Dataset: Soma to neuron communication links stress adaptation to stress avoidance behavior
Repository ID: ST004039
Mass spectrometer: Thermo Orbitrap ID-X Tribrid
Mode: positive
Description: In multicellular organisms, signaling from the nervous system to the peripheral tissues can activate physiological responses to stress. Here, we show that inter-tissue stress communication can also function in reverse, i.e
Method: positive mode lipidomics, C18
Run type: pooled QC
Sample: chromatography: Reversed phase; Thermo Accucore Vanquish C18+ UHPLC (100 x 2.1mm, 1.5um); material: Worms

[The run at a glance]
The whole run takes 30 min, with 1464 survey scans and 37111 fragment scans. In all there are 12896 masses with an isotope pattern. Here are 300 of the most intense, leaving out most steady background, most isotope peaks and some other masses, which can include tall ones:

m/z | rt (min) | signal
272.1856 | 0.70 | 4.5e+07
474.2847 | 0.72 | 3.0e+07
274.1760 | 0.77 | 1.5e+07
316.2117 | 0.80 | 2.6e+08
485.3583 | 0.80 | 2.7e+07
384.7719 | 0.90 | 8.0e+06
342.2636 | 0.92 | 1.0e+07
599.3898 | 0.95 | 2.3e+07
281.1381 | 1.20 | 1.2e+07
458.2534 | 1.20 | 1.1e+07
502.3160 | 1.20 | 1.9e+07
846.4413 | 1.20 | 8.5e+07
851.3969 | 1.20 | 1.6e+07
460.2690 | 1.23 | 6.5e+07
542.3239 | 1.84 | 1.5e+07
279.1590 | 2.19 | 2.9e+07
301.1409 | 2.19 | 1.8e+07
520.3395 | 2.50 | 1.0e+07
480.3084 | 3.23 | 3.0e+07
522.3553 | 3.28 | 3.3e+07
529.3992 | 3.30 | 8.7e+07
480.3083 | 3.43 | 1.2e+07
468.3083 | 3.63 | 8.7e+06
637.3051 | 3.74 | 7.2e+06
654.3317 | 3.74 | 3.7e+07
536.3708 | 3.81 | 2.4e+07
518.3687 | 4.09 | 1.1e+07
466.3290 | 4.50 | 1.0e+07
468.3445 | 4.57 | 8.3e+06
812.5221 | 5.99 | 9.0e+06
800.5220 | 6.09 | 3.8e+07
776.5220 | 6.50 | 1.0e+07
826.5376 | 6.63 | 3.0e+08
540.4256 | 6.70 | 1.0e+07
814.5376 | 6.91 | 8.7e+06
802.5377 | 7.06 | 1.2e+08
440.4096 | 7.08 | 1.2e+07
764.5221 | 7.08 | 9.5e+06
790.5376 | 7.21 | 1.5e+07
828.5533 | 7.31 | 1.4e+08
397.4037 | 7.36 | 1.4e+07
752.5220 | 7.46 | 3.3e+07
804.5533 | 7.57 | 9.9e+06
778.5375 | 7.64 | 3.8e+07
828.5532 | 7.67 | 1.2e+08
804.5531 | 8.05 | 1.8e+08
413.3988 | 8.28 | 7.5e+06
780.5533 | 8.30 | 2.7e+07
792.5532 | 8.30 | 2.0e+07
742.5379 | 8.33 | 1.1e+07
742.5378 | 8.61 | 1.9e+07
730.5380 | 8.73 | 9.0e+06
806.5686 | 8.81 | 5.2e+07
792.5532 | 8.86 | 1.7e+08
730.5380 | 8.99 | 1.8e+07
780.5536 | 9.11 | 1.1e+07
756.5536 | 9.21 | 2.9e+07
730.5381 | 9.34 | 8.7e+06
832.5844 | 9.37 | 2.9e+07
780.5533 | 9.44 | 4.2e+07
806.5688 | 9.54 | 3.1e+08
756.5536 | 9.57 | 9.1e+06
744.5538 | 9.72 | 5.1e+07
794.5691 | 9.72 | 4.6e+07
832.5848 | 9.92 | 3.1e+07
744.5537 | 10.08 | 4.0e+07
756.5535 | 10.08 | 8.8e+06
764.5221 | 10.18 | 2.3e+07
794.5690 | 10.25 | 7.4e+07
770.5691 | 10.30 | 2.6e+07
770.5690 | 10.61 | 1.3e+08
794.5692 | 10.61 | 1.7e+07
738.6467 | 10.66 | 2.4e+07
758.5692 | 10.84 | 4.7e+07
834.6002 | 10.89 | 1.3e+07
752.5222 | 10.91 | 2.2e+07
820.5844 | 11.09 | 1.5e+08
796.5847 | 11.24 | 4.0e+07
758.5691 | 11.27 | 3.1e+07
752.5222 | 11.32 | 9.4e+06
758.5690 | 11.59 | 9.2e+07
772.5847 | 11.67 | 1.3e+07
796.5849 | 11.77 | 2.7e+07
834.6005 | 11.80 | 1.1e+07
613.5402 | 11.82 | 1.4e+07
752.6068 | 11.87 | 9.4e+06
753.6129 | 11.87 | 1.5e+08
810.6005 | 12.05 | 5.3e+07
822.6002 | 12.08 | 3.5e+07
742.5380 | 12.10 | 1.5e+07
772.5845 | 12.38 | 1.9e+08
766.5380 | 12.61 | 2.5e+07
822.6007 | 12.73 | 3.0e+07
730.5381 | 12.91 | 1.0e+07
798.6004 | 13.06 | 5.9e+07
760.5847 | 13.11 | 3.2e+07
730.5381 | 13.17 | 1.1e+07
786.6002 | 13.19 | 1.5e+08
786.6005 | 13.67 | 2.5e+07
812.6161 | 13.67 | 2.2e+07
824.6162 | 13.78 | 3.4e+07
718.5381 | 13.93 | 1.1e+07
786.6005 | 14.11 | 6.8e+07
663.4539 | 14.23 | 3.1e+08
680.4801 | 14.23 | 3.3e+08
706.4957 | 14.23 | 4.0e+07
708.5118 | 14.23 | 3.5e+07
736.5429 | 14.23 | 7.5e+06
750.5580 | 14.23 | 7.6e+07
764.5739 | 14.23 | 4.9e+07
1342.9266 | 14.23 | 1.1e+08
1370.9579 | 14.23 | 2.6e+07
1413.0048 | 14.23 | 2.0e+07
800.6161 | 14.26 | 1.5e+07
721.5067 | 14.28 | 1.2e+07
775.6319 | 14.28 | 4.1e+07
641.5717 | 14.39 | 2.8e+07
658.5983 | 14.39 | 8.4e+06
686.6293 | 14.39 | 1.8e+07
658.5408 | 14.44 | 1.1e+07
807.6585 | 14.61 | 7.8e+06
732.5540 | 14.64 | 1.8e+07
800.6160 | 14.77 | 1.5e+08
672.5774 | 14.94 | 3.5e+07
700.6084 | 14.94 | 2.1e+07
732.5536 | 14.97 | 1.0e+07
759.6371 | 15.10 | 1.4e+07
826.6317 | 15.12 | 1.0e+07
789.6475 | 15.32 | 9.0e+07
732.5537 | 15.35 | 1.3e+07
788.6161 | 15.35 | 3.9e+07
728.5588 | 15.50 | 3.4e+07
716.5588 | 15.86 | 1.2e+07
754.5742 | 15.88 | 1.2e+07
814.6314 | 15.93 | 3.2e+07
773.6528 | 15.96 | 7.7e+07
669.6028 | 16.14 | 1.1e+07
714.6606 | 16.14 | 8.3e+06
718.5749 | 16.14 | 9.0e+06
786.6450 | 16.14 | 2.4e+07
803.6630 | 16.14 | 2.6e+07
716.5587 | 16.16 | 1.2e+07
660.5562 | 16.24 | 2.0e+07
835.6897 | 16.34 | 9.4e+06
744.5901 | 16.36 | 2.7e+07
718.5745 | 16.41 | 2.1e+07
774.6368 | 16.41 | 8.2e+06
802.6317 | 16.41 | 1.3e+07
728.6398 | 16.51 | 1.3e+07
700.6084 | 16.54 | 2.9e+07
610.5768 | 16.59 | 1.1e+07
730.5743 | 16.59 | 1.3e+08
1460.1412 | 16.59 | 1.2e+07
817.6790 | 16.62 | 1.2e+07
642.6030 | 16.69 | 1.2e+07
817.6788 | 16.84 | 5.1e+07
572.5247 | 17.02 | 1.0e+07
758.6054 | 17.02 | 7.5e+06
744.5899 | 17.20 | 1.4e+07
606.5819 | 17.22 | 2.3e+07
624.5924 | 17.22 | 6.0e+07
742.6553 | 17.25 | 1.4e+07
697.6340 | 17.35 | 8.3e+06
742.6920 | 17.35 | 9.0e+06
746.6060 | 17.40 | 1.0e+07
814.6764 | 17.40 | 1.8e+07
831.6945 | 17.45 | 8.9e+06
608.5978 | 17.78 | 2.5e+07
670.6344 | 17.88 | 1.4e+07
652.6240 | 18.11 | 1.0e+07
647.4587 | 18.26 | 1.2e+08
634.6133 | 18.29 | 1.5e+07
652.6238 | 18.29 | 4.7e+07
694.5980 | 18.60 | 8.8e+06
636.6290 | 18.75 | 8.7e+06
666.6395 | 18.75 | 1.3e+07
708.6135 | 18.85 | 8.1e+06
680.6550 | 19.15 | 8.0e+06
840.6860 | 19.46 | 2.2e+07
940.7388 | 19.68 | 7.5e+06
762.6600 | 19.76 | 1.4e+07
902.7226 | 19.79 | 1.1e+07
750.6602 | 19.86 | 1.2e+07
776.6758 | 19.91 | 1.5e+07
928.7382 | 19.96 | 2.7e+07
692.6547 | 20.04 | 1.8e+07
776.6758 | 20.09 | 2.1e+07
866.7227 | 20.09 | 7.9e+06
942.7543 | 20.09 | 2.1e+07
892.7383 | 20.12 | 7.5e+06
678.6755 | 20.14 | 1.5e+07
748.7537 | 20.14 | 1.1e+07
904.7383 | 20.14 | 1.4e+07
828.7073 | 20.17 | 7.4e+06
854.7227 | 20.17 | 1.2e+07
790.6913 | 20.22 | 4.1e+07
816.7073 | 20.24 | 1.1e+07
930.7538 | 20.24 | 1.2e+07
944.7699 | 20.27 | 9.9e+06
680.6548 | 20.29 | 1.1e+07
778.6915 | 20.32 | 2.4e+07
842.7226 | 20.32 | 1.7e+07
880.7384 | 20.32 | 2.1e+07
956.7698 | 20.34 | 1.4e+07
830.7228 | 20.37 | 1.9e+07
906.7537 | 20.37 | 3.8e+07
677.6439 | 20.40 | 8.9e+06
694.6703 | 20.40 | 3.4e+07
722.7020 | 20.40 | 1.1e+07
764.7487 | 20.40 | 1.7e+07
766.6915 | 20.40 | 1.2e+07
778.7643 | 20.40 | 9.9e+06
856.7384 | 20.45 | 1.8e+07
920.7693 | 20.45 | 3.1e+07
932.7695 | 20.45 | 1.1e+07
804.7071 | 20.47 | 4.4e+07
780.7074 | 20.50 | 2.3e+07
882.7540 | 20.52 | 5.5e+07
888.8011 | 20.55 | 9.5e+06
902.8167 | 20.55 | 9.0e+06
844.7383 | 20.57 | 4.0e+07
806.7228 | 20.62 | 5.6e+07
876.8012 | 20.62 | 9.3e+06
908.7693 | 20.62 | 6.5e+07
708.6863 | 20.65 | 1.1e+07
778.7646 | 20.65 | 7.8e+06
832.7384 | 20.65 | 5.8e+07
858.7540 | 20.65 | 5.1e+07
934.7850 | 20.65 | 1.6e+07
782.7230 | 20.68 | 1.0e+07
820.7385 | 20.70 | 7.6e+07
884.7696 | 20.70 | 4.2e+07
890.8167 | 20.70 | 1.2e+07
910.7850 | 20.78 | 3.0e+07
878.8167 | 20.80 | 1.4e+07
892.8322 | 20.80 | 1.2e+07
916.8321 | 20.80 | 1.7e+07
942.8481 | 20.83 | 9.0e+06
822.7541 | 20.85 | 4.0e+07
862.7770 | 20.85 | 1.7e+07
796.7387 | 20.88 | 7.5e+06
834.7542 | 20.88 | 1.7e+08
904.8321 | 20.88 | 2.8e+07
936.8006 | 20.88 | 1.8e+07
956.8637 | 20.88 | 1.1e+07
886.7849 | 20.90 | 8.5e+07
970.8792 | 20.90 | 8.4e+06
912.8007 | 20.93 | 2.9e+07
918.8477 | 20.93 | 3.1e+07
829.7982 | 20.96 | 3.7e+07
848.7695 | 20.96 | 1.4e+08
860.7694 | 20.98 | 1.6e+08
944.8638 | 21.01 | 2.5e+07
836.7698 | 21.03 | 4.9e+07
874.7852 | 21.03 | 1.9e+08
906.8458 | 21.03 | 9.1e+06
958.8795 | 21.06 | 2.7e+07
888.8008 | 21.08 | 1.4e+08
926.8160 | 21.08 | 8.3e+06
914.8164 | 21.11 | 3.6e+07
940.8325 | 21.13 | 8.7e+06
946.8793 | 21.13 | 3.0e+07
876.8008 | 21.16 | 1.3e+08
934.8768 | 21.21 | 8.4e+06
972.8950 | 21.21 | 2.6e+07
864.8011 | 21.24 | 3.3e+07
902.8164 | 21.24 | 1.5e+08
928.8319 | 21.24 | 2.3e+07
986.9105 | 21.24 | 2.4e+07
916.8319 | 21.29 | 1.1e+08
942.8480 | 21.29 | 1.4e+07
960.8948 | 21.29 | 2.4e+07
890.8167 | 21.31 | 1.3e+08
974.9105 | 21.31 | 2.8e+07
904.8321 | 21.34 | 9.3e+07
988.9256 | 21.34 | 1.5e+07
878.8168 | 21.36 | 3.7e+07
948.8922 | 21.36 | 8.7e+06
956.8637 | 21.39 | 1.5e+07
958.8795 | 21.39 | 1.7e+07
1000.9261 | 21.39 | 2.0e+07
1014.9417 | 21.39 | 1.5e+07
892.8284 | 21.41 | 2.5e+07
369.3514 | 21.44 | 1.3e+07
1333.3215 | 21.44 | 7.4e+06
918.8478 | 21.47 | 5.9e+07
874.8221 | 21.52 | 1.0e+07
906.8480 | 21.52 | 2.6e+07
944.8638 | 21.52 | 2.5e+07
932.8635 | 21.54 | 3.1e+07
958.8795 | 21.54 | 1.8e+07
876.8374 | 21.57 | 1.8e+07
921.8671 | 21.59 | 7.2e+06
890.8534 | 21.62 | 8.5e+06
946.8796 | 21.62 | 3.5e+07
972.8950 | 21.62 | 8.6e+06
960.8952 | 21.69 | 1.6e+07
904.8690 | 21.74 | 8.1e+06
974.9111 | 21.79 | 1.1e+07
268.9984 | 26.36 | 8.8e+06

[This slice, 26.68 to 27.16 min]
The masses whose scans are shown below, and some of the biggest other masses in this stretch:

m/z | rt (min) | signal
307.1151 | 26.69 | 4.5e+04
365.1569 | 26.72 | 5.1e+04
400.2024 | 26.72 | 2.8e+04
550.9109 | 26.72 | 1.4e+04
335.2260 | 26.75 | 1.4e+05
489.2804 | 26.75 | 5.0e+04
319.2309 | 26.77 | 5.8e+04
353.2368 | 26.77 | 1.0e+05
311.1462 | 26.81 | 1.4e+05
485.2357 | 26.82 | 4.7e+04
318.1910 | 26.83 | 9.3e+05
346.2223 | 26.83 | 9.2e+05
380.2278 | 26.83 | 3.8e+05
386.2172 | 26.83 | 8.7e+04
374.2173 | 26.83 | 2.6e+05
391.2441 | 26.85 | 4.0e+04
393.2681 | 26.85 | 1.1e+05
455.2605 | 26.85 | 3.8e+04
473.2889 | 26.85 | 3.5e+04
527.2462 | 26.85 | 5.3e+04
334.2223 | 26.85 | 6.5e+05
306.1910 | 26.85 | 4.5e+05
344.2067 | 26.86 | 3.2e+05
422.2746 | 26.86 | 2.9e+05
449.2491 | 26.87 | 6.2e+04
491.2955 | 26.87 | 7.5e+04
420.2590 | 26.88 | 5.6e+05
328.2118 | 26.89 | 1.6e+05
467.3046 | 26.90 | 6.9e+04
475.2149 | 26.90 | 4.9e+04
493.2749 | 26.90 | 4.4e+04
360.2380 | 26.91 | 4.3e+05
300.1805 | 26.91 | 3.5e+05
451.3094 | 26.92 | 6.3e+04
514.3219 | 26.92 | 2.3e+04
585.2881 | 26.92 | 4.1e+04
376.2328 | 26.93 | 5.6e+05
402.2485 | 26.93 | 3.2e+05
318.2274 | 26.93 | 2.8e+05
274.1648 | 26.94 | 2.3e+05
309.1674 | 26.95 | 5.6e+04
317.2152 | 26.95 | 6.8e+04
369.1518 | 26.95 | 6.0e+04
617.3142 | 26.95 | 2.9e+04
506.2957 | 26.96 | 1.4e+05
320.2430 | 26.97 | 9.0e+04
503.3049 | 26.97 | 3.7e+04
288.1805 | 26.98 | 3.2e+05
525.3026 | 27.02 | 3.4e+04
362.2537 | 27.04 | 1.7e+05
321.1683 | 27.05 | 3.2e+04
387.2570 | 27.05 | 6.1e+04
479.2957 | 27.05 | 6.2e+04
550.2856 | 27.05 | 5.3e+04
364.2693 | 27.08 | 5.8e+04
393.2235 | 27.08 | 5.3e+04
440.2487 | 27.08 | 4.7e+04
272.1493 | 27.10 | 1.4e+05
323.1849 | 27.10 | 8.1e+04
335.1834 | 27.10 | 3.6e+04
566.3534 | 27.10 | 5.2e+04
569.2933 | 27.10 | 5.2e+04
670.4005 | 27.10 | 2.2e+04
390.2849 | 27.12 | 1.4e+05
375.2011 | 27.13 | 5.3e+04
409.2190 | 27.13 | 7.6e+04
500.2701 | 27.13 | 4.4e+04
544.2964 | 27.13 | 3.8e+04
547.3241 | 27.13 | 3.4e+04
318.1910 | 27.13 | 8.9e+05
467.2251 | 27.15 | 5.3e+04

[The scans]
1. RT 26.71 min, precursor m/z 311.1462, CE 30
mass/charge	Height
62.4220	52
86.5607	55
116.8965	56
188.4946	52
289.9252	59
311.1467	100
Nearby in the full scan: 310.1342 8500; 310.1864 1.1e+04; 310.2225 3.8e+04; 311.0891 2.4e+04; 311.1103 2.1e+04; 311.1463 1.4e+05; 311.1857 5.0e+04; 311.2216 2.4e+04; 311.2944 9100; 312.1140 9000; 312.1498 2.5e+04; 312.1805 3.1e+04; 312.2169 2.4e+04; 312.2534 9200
Ion formula probably C14H24NaO6+. This scan alone may not settle the call. Some main peaks are unassigned, so the spectrum may be mixed.

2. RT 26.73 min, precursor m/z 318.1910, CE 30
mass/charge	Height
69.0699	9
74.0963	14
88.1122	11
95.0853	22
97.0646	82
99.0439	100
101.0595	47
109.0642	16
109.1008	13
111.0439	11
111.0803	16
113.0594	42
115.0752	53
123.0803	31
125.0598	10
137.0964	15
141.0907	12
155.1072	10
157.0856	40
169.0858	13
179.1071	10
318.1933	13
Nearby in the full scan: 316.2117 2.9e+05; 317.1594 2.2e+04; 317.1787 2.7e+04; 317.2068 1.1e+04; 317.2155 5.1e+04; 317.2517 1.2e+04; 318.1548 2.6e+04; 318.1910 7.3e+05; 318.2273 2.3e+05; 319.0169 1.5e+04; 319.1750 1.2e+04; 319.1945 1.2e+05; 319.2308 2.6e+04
C15H28NO6+; most likely C15H24O6 as [M+NH4]+. No structure assigned. Confidence 0.91.
Fragment ions:
  m/z 69.0699 C5H9+
  m/z 95.0853 C7H11+
  m/z 97.0646 C6H9O+
  m/z 99.0439 C5H7O2+
  m/z 101.0595 C5H9O2+
  m/z 109.0642 C7H9O+
  m/z 109.1008 C8H13+
  m/z 111.0439 C6H7O2+
  m/z 111.0803 C7H11O+
  m/z 113.0594 C6H9O2+
  m/z 115.0752 C6H11O2+
  m/z 123.0803 C8H11O+
  m/z 125.0598 C7H9O2+
  m/z 137.0964 C9H13O+
  m/z 141.0907 C8H13O2+
  m/z 155.1072 C9H15O2+
  m/z 157.0856 C8H13O3+
  m/z 169.0858 C9H13O3+
  m/z 318.1933 C15H28NO6+ precursor

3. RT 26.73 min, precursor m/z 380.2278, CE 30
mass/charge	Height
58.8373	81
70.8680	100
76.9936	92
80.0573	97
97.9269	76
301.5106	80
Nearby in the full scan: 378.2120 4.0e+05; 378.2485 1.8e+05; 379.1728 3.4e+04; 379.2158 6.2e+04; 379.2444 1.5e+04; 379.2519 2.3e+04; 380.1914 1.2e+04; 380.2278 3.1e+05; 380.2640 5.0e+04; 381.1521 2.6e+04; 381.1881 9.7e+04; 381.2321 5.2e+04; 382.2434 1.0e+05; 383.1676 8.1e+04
The ion is C17H34NO8+. This scan alone may not settle the call. Some main peaks are unassigned, so the spectrum may be mixed.

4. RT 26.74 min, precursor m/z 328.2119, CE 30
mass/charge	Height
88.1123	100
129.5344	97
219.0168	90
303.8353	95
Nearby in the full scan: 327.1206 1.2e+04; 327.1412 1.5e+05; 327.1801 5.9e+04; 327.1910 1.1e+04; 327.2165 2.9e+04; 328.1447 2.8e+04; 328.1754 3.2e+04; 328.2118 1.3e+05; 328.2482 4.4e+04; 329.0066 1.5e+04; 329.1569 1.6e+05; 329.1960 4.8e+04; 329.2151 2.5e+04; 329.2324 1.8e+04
Ion formula probably C17H30NO5+. This scan alone may not settle the call. Some main peaks are unassigned, so the spectrum may be mixed. The spectrum may be mixed.

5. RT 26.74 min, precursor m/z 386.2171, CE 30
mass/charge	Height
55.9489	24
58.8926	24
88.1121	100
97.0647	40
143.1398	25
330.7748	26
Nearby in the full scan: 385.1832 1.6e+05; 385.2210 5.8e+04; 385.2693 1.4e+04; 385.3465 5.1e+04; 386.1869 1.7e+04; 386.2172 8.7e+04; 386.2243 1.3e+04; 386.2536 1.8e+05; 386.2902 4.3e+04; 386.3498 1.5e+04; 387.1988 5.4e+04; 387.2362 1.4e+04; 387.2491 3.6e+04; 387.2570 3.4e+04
Low-mass fragments fit 97.0647 C6H9O+, 88.1121 C5H14N+. The spectrum may be mixed.

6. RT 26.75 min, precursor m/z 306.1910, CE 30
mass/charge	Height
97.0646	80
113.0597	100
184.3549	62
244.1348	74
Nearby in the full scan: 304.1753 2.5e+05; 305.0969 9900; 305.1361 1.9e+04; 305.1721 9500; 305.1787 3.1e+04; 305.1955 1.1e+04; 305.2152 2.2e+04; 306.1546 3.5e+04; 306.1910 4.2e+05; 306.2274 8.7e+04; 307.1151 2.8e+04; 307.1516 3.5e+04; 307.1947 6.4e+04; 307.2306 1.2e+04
Ion formula probably C14H28NO6+. Confidence 0.72.
Fragment ions:
  m/z 97.0646 C6H9O+
  m/z 113.0597 C6H9O2+

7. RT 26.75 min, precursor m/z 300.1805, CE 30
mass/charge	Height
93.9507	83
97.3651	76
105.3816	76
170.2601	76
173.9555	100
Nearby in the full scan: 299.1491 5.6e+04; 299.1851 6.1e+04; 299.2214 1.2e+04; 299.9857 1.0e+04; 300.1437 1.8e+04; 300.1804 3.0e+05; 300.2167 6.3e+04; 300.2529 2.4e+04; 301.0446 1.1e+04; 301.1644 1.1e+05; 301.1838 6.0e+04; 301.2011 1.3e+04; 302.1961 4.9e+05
The ion is C15H26NO5+. This scan alone may not settle the call. Some main peaks are unassigned, so the spectrum may be mixed.

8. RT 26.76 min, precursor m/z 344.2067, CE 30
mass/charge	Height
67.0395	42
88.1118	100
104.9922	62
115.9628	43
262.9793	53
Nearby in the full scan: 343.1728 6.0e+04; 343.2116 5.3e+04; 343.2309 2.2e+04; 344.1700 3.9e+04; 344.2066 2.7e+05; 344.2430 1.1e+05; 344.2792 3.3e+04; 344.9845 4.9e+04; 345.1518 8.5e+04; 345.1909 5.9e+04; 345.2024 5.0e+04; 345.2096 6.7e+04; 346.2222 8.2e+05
Ion formula probably C17H30NO6+. This scan alone may not settle the call. Some main peaks are unassigned, so the spectrum may be mixed.

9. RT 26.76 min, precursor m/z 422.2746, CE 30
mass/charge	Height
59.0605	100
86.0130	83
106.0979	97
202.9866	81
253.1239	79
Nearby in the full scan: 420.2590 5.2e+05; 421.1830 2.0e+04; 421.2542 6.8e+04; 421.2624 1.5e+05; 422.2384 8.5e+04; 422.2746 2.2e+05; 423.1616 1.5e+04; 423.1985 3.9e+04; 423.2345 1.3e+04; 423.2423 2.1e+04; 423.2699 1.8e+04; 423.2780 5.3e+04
Ion formula probably C20H40NO8+. Another ion of the same compound would help confirm this. Some main peaks are unassigned, so the spectrum may be mixed.

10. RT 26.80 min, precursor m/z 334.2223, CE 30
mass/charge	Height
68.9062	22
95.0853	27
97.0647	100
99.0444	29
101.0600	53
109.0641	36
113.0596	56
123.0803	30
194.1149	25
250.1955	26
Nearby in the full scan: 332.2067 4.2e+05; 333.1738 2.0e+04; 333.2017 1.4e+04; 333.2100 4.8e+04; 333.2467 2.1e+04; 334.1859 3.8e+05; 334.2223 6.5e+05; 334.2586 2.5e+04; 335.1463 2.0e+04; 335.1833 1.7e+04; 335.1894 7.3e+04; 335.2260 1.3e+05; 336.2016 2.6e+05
The ion is C16H32NO6+. Confidence 0.96.
Fragment ions:
  m/z 95.0853 C7H11+
  m/z 97.0647 C6H9O+
  m/z 99.0444 C5H7O2+
  m/z 101.0600 C5H9O2+
  m/z 109.0641 C7H9O+
  m/z 113.0596 C6H9O2+
  m/z 123.0803 C8H11O+

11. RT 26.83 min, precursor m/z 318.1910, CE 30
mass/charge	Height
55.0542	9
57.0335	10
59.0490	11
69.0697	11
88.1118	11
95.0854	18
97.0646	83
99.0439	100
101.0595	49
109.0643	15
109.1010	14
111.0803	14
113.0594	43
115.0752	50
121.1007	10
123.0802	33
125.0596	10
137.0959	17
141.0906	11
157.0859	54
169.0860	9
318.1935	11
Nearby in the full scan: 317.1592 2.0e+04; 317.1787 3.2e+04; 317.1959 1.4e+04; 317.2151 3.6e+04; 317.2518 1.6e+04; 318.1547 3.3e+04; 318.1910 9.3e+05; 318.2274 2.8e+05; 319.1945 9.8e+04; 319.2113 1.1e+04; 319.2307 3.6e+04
C15H28NO6+; most likely C15H24O6 as [M+NH4]+. No structure assigned. Confidence 0.87.
Fragment ions:
  m/z 55.0542 C4H7+
  m/z 57.0335 C3H5O+
  m/z 59.0490 C3H7O+
  m/z 69.0697 C5H9+
  m/z 95.0854 C7H11+
  m/z 97.0646 C6H9O+
  m/z 99.0439 C5H7O2+
  m/z 101.0595 C5H9O2+
  m/z 109.0643 C7H9O+
  m/z 109.1010 C8H13+
  m/z 111.0803 C7H11O+
  m/z 113.0594 C6H9O2+
  m/z 115.0752 C6H11O2+
  m/z 121.1007 C9H13+
  m/z 123.0802 C8H11O+
  m/z 125.0596 C7H9O2+
  m/z 137.0959 C9H13O+
  m/z 141.0906 C8H13O2+
  m/z 157.0859 C8H13O3+
  m/z 169.0860 C9H13O3+
  m/z 318.1935 C15H28NO6+ precursor

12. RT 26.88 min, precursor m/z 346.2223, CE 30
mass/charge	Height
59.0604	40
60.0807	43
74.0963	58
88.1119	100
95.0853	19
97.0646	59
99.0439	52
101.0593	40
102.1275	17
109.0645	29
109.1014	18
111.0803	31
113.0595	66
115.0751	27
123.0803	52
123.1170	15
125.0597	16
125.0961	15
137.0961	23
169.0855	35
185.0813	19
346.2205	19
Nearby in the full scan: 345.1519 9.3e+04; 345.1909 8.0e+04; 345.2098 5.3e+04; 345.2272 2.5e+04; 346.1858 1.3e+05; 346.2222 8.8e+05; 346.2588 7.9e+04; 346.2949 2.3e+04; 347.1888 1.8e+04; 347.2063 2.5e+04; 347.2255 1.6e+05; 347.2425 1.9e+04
Ion formula probably C17H32NO6+. Another ion of the same compound would help confirm this. Confidence 0.77.
Fragment ions:
  m/z 60.0807 C3H10N+
  m/z 74.0963 C4H12N+
  m/z 88.1119 C5H14N+
  m/z 95.0853 C7H11+
  m/z 97.0646 C6H9O+
  m/z 99.0439 C5H7O2+
  m/z 101.0593 C5H9O2+
  m/z 102.1275 C6H16N+
  m/z 109.0645 C7H9O+
  m/z 109.1014 C8H13+
  m/z 111.0803 C7H11O+
  m/z 113.0595 C6H9O2+
  m/z 115.0751 C6H11O2+
  m/z 123.0803 C8H11O+
  m/z 123.1170 C9H15+
  m/z 125.0597 C7H9O2+
  m/z 125.0961 C8H13O+
  m/z 137.0961 C9H13O+
  m/z 169.0855 C9H13O3+
  m/z 185.0813 C9H13O4+
  m/z 346.2205 C17H32NO6+ precursor

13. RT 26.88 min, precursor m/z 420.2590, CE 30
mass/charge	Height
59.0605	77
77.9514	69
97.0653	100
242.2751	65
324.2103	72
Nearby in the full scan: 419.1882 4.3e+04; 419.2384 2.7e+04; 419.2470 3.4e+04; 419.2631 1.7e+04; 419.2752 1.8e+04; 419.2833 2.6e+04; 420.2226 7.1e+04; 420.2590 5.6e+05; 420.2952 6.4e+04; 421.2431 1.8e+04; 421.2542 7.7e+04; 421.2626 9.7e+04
Ion formula probably C20H38NO8+. This scan alone may not settle the call. Some main peaks are unassigned, so the spectrum may be mixed.

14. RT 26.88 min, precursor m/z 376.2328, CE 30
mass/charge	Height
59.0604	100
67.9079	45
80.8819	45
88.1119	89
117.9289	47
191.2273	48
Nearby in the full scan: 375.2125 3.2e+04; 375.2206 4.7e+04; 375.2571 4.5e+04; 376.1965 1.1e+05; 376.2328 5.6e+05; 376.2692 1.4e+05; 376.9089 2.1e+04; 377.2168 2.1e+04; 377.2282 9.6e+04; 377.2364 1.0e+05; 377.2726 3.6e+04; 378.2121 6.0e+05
Ion formula probably C18H34NO7+. This scan alone may not settle the call. Some main peaks are unassigned, so the spectrum may be mixed.

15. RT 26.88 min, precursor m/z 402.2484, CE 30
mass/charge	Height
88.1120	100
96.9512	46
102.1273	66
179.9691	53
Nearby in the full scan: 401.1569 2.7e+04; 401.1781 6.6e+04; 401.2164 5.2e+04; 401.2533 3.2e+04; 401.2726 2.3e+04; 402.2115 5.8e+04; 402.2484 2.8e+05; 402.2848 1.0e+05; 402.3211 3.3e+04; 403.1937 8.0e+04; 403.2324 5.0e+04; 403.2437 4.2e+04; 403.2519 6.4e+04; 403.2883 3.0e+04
Ion formula probably C20H36NO7+. Another ion of the same compound would help confirm this. Confidence 0.81.
Fragment ions:
  m/z 88.1120 C5H14N+
  m/z 102.1273 C6H16N+

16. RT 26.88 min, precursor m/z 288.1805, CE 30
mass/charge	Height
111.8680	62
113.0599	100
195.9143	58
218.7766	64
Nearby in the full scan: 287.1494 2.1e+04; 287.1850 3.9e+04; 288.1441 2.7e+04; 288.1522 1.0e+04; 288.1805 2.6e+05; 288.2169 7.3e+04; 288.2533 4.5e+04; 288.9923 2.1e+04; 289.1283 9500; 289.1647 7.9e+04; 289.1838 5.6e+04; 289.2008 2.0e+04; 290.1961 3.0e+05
Ion formula probably C14H26NO5+. Some main peaks are unassigned, so the spectrum may be mixed.

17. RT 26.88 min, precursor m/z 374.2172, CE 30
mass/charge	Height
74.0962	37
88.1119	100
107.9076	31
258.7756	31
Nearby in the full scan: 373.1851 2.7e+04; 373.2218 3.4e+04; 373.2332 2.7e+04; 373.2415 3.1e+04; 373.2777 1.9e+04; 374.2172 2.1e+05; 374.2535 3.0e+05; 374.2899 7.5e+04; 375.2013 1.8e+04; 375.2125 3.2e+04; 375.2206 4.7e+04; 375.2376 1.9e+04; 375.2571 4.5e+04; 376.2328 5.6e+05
Ion formula probably C18H32NO7+. This scan alone may not settle the call. Confidence 0.80. The spectrum may be mixed.
Fragment ions:
  m/z 74.0962 C4H12N+
  m/z 88.1119 C5H14N+

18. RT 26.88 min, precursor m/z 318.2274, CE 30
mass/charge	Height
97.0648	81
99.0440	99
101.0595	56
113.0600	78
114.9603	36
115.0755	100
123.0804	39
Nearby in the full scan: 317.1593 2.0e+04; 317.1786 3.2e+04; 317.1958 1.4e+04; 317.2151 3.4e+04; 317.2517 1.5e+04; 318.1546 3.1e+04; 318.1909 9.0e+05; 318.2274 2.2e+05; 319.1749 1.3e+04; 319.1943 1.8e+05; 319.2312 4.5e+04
Ion formula probably C16H32NO5+. Confidence 0.83. The spectrum may be mixed.
Fragment ions:
  m/z 97.0648 C6H9O+
  m/z 99.0440 C5H7O2+
  m/z 101.0595 C5H9O2+
  m/z 113.0600 C6H9O2+
  m/z 115.0755 C6H11O2+
  m/z 123.0804 C8H11O+

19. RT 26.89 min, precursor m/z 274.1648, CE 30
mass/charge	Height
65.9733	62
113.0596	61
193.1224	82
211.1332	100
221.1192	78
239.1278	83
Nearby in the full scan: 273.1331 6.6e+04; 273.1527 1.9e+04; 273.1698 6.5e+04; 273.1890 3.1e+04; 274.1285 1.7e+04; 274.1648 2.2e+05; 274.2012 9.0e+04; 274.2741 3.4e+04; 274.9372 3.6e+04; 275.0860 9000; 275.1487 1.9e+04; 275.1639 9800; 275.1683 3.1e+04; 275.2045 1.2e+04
C13H24NO5+; most likely C13H20O5 as [M+NH4]+. No structure assigned. Confidence 0.97.
Fragment ions:
  m/z 113.0596 C6H9O2+
  m/z 193.1224 C12H17O2+
  m/z 211.1332 C12H19O3+
  m/z 239.1278 C13H19O4+

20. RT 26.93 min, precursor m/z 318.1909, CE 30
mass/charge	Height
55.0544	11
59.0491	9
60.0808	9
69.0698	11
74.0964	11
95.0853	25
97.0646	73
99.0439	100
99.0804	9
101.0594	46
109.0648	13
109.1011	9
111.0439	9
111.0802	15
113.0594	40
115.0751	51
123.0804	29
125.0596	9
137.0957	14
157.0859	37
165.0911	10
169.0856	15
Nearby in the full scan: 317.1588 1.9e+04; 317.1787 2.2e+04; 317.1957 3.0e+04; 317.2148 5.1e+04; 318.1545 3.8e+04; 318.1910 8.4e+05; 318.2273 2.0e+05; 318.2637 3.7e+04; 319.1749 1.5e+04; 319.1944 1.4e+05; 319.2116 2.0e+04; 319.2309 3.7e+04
The ion is C15H28NO6+. Confidence 0.94.
Fragment ions:
  m/z 55.0544 C4H7+
  m/z 59.0491 C3H7O+
  m/z 69.0698 C5H9+
  m/z 95.0853 C7H11+
  m/z 97.0646 C6H9O+
  m/z 99.0439 C5H7O2+
  m/z 99.0804 C6H11O+
  m/z 101.0594 C5H9O2+
  m/z 109.0648 C7H9O+
  m/z 109.1011 C8H13+
  m/z 111.0439 C6H7O2+
  m/z 111.0802 C7H11O+
  m/z 113.0594 C6H9O2+
  m/z 115.0751 C6H11O2+
  m/z 123.0804 C8H11O+
  m/z 125.0596 C7H9O2+
  m/z 137.0957 C9H13O+
  m/z 157.0859 C8H13O3+
  m/z 165.0911 C10H13O2+
  m/z 169.0856 C9H13O3+

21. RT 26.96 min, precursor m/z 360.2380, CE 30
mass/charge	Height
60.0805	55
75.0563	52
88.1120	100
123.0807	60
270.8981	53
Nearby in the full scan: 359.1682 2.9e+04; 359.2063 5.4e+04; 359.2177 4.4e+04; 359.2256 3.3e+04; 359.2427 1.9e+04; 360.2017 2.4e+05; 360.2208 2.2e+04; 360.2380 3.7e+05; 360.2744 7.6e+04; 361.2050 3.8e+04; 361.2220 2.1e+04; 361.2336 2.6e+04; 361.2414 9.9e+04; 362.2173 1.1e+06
The ion is C18H34NO6+. Confidence 0.91.
Fragment ions:
  m/z 60.0805 C3H10N+
  m/z 88.1120 C5H14N+
  m/z 123.0807 C8H11O+

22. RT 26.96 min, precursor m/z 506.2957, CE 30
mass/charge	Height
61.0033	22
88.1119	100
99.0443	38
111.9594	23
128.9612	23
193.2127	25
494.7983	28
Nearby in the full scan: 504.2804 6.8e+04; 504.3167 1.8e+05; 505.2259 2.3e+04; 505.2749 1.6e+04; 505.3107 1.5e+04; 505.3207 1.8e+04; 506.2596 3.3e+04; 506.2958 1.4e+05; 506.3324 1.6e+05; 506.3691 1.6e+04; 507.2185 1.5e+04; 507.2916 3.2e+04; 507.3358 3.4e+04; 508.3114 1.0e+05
Low-mass fragments fit 99.0443 C5H7O2+, 88.1119 C5H14N+. The spectrum may be mixed.

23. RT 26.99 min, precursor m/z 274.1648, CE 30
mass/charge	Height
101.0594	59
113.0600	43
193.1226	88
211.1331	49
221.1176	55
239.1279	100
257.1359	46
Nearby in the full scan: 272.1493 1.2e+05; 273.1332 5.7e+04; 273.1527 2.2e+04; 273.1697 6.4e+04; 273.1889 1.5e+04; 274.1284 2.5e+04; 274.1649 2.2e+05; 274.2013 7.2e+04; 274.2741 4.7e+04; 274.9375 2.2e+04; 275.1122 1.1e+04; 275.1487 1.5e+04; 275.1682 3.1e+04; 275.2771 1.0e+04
The ion is C13H24NO5+. Confidence 1.00.
Fragment ions:
  m/z 101.0594 C5H9O2+
  m/z 113.0600 C6H9O2+
  m/z 193.1226 C12H17O2+
  m/z 211.1331 C12H19O3+
  m/z 221.1176 C13H17O3+
  m/z 239.1279 C13H19O4+

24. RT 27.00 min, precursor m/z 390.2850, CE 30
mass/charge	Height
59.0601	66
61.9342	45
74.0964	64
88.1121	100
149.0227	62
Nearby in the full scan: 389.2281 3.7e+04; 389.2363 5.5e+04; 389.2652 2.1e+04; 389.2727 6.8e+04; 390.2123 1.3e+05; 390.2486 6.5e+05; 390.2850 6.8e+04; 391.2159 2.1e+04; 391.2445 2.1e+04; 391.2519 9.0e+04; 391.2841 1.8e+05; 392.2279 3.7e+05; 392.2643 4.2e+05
The ion is C20H40NO6+. Another ion of the same compound would help confirm this. Confidence 0.91.
Fragment ions:
  m/z 74.0964 C4H12N+
  m/z 88.1121 C5H14N+
  m/z 149.0227 C8H5O3+

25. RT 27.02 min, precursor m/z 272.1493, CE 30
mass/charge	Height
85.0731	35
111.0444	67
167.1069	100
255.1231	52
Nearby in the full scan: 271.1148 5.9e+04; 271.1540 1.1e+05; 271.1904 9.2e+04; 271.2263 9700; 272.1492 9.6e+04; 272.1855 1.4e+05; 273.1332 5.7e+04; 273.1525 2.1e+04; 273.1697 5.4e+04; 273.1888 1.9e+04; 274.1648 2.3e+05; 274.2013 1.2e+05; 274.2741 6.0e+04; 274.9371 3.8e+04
The ion is C13H22NO5+. Confidence 0.92.
Fragment ions:
  m/z 111.0444 C6H7O2+
  m/z 167.1069 C10H15O2+
  m/z 255.1231 C13H19O5+

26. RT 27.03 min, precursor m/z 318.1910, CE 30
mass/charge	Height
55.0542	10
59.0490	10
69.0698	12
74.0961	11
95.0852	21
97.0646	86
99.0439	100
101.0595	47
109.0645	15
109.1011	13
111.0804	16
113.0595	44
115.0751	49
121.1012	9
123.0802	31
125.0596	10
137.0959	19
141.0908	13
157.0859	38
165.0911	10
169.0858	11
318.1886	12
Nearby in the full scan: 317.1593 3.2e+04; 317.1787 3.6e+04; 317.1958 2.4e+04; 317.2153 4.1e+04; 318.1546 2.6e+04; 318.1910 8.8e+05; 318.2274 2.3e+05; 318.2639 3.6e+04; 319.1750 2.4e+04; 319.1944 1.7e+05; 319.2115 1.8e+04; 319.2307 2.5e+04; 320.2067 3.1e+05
The ion is C15H28NO6+. Confidence 0.94.
Fragment ions:
  m/z 55.0542 C4H7+
  m/z 59.0490 C3H7O+
  m/z 69.0698 C5H9+
  m/z 95.0852 C7H11+
  m/z 97.0646 C6H9O+
  m/z 99.0439 C5H7O2+
  m/z 101.0595 C5H9O2+
  m/z 109.0645 C7H9O+
  m/z 109.1011 C8H13+
  m/z 111.0804 C7H11O+
  m/z 113.0595 C6H9O2+
  m/z 115.0751 C6H11O2+
  m/z 121.1012 C9H13+
  m/z 123.0802 C8H11O+
  m/z 125.0596 C7H9O2+
  m/z 137.0959 C9H13O+
  m/z 141.0908 C8H13O2+
  m/z 157.0859 C8H13O3+
  m/z 165.0911 C10H13O2+
  m/z 169.0858 C9H13O3+
  m/z 318.1886 C15H28NO6+ precursor

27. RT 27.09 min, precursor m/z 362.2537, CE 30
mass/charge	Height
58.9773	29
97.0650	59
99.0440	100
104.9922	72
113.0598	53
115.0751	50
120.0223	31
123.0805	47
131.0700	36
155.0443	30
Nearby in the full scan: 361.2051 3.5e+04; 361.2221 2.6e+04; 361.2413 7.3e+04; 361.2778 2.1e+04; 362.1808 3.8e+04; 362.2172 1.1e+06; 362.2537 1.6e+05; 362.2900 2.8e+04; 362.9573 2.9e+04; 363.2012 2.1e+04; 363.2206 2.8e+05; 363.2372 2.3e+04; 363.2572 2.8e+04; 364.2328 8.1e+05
The ion is C18H36NO6+. Confidence 0.92.
Fragment ions:
  m/z 97.0650 C6H9O+
  m/z 99.0440 C5H7O2+
  m/z 113.0598 C6H9O2+
  m/z 115.0751 C6H11O2+
  m/z 123.0805 C8H11O+
  m/z 131.0700 C6H11O3+

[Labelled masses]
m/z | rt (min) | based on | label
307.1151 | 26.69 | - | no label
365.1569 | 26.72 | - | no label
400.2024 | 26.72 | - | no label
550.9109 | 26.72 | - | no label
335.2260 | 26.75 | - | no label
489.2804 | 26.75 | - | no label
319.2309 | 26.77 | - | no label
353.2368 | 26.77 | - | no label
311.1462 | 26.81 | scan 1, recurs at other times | tentatively C14H24NaO6+ (the spectrum may be mixed) (perhaps background, or a peak's tail)
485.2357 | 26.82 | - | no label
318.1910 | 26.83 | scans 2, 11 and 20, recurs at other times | probably C15H24O6 [M+NH4]+ (perhaps background, or a peak's tail)
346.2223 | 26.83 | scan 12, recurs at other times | tentatively C17H32NO6+ (perhaps background, or a peak's tail)
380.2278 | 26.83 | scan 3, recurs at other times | probably C17H34NO8+ (the spectrum may be mixed) (perhaps background, or a peak's tail)
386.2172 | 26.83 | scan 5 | no label
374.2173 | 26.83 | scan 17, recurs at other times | tentatively C18H32NO7+ (the spectrum may be mixed) (perhaps background, or a peak's tail)
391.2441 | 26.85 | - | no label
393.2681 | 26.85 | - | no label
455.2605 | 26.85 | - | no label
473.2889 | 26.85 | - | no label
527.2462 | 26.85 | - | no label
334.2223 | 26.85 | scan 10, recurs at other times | C16H32NO6+ (perhaps background, or a peak's tail)
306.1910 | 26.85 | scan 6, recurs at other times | tentatively C14H28NO6+ (perhaps background, or a peak's tail)
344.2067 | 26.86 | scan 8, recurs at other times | tentatively C17H30NO6+ (the spectrum may be mixed) (perhaps background, or a peak's tail)
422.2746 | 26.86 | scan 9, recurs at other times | tentatively C20H40NO8+ (the spectrum may be mixed) (perhaps background, or a peak's tail)
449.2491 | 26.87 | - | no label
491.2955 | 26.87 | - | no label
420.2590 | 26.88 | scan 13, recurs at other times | tentatively C20H38NO8+ (the spectrum may be mixed) (perhaps background, or a peak's tail)
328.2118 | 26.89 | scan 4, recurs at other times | tentatively C17H30NO5+ (the spectrum may be mixed) (perhaps background, or a peak's tail)
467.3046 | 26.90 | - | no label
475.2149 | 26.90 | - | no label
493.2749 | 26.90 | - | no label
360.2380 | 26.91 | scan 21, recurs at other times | C18H34NO6+ (perhaps background, or a peak's tail)
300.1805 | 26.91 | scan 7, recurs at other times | probably C15H26NO5+ (the spectrum may be mixed) (perhaps background, or a peak's tail)
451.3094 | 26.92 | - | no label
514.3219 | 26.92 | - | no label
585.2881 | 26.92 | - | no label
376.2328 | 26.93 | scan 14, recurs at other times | tentatively C18H34NO7+ (the spectrum may be mixed) (perhaps background, or a peak's tail)
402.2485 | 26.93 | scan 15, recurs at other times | tentatively C20H36NO7+ (perhaps background, or a peak's tail)
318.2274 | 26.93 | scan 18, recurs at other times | tentatively C16H32NO5+ (the spectrum may be mixed) (perhaps background, or a peak's tail)
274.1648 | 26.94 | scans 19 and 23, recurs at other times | probably C13H20O5 [M+NH4]+ (perhaps background, or a peak's tail)
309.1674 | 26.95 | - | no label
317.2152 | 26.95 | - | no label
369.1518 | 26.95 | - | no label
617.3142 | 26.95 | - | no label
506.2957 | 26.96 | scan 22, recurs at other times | no label (perhaps background, or a peak's tail)
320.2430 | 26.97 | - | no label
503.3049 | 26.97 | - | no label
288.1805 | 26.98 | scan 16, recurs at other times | tentatively C14H26NO5+ (the spectrum may be mixed) (perhaps background, or a peak's tail)
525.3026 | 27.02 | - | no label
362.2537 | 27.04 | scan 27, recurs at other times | C18H36NO6+ (perhaps background, or a peak's tail)
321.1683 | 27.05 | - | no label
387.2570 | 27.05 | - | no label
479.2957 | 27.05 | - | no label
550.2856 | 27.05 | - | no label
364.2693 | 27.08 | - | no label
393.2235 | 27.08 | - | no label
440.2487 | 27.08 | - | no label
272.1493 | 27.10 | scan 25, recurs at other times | C13H22NO5+ (perhaps background, or a peak's tail)
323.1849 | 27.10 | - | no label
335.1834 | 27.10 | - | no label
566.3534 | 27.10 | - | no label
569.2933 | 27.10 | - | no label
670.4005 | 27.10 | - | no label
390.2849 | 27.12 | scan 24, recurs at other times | probably C20H40NO6+ (perhaps background, or a peak's tail)
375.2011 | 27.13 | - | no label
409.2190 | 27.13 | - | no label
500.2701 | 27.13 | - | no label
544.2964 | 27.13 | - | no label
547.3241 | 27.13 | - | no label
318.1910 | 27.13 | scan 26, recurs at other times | C15H28NO6+ (perhaps background, or a peak's tail)
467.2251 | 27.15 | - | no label